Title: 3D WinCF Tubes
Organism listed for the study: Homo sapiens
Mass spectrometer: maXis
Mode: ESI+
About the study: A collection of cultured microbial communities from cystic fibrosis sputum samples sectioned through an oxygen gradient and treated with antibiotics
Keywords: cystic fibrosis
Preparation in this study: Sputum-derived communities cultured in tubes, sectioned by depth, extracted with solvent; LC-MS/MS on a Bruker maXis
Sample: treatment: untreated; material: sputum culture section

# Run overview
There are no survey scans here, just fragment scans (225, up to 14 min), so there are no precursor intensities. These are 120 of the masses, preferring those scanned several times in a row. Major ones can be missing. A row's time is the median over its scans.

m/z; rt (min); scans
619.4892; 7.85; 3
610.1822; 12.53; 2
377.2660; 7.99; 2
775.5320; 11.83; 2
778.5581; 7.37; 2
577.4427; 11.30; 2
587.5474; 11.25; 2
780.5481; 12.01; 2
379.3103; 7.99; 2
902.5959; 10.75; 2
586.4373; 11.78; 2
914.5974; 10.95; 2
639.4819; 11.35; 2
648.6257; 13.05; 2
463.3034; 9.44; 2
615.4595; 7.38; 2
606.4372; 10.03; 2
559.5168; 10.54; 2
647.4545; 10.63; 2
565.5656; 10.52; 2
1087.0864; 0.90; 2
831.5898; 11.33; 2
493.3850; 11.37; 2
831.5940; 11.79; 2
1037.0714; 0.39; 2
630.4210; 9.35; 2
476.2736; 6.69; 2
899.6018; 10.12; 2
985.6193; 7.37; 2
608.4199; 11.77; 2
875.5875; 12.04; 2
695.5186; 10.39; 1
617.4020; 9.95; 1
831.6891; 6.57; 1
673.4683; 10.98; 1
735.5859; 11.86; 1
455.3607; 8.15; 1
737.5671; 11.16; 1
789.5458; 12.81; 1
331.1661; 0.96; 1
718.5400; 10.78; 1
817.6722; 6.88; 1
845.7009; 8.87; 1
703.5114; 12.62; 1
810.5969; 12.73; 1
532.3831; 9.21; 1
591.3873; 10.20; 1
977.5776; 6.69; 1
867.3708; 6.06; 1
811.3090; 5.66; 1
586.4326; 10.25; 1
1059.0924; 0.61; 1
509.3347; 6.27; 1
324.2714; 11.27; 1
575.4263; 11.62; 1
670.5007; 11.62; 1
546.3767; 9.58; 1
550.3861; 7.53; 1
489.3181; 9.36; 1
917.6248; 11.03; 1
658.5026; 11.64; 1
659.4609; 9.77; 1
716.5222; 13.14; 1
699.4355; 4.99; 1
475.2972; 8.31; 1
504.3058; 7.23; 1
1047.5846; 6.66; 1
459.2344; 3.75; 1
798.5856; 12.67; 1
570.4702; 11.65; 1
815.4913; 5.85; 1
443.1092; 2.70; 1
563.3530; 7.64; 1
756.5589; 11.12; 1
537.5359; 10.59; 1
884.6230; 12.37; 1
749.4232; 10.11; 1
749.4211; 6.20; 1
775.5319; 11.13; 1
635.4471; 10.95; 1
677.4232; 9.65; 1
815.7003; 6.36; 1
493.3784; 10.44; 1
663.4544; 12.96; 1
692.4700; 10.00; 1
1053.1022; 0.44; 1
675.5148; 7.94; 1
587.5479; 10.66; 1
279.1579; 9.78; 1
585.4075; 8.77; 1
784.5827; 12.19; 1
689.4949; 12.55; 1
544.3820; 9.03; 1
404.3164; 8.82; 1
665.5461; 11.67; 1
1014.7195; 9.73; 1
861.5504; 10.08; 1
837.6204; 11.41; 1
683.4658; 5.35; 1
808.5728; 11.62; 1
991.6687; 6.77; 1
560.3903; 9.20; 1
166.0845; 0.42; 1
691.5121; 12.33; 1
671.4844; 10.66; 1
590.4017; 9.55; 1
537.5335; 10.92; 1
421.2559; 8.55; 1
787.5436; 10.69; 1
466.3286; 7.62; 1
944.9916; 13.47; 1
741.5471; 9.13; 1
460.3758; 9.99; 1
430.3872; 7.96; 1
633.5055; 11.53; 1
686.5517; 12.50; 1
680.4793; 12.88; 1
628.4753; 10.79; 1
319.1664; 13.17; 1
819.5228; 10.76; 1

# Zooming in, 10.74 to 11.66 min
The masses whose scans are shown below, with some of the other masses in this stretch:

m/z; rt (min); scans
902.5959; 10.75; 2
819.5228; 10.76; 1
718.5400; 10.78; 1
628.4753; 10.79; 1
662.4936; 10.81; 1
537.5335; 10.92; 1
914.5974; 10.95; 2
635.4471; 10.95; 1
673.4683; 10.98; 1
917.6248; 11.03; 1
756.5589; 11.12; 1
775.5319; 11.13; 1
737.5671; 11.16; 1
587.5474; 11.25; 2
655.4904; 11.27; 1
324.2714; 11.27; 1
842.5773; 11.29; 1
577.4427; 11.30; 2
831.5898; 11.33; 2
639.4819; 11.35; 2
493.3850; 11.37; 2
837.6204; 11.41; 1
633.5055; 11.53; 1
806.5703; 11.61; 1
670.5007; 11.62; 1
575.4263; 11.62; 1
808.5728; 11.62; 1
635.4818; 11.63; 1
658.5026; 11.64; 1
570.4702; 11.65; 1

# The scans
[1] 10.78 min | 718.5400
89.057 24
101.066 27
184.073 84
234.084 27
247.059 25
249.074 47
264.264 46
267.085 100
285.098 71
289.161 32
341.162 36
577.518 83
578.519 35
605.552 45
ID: Best ion formula, uncertain: C39H77NO8P+.

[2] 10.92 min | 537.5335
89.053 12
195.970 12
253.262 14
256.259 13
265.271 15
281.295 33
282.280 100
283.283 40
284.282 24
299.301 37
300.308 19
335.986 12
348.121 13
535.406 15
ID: Best ion formula, uncertain: C34H69N2O2+. This scan alone may not settle the call. Some main peaks are unassigned, so the spectrum may be mixed.

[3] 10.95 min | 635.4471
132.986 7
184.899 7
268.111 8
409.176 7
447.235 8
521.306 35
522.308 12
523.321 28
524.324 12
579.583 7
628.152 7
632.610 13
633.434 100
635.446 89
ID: Best ion formula, uncertain: C35H64NaO8+. Another ion of the same compound would help confirm this.

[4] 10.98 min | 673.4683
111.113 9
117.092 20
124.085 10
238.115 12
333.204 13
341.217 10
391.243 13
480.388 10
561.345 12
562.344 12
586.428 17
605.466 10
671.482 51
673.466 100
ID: Best ion formula, uncertain: C40H65O8+. This scan alone may not settle the call.

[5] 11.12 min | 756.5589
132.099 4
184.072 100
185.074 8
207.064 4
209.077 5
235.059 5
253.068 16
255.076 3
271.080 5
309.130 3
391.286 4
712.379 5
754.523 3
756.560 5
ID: Ion C42H79NO8P+, likely [M+H]+ of C42H78NO8P; structure open. This scan alone may not settle the call.
Peaks:
  207.064 = C11H11O4+
  235.059 = C12H11O5+
  756.560 = C42H79NO8P+ precursor

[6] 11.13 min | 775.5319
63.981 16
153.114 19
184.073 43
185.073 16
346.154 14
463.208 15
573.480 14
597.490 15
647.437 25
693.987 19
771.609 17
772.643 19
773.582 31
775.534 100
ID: Unassigned.

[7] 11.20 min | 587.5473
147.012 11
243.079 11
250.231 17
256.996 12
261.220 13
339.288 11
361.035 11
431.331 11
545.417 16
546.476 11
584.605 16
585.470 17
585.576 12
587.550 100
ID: The ion is C36H72N2NaO2+. Another ion of the same compound would help confirm this.

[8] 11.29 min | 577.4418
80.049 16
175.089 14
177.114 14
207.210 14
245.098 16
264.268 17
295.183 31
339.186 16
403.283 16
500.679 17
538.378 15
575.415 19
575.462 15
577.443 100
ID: Best ion formula, uncertain: C35H61O6+. This scan alone may not settle the call. Some main peaks are unassigned, so the spectrum may be mixed.

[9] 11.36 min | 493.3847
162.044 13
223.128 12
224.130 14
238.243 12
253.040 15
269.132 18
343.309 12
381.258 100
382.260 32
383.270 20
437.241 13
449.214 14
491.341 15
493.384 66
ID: Best ion formula, uncertain: C28H54NaO5+. This scan alone may not settle the call.

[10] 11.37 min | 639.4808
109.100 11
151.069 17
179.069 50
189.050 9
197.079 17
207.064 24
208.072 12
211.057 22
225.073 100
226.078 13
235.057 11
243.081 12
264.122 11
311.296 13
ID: Best ion formula, uncertain: C37H67O8+. Another ion of the same compound would help confirm this.
Peaks:
  109.100 = C8H13+
  179.069 = C10H11O3+
  197.079 = C10H13O4+
  207.064 = C11H11O4+
  225.073 = C11H13O5+
  311.296 = C20H39O2+

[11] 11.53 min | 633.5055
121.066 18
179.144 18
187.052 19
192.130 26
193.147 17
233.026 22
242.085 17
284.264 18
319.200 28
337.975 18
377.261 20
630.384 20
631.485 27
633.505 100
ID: Best ion formula, uncertain: C34H69N2O8+. This scan alone may not settle the call.

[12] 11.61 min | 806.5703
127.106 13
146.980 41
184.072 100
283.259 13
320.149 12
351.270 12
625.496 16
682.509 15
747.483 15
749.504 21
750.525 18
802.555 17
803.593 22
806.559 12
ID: Best ion formula, uncertain: C46H81NO8P+.

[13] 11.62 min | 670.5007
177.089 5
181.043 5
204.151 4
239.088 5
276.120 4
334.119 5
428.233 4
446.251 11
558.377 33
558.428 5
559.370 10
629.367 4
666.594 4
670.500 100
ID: Not annotated.

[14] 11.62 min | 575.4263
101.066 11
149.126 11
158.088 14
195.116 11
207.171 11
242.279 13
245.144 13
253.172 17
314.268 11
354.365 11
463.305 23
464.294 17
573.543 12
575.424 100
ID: Best ion formula, uncertain: C33H60NaO6+. This scan alone may not settle the call.

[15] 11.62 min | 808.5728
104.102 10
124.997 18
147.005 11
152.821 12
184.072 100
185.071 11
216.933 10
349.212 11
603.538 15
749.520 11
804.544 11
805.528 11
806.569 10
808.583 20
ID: Best ion formula, uncertain: C42H83NO11P+.
Peaks:
  147.005 = CH8O6P+
Structure candidates, most likely first:
  CCCCCCCCCCCCCCCC(=O)OCC(COP(=O)([O-])OCC[N+](C)(C)C)OC(=O)CCCCCCCC1OOC(CCCCCCCC)O1 as [M+H]+, p=0.44
  CCCCCCCCCCCCCCCC(=O)OCC(COP(=O)(O)OCC[N+](C)(C)C)OC(=O)CCCCCCCC1OOOC1CCCCCCCC as [M]+, p=0.07
  not listed, p=0.49

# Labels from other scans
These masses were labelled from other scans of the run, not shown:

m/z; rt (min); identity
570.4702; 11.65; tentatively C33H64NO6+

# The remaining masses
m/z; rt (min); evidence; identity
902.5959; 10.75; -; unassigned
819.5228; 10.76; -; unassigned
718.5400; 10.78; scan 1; tentatively C39H77NO8P+
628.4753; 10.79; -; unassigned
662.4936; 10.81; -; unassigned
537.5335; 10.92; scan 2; tentatively C34H69N2O2+ (the spectrum may be mixed)
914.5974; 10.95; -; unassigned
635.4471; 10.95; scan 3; tentatively C35H64NaO8+
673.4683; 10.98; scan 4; tentatively C40H65O8+
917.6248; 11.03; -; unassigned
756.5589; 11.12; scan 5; probably C42H78NO8P [M+H]+
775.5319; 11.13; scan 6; unassigned
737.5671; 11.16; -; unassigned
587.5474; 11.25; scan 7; probably C36H72N2NaO2+
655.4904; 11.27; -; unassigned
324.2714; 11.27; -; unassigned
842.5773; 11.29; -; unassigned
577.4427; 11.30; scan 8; tentatively C35H61O6+ (the spectrum may be mixed)
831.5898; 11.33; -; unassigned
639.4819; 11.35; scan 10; tentatively C37H67O8+
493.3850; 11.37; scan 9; tentatively C28H54NaO5+
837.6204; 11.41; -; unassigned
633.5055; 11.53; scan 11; tentatively C34H69N2O8+
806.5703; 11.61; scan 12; tentatively C46H81NO8P+
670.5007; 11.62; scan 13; unassigned
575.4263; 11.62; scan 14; tentatively C33H60NaO6+
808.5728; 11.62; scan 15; tentatively C42H83NO11P+
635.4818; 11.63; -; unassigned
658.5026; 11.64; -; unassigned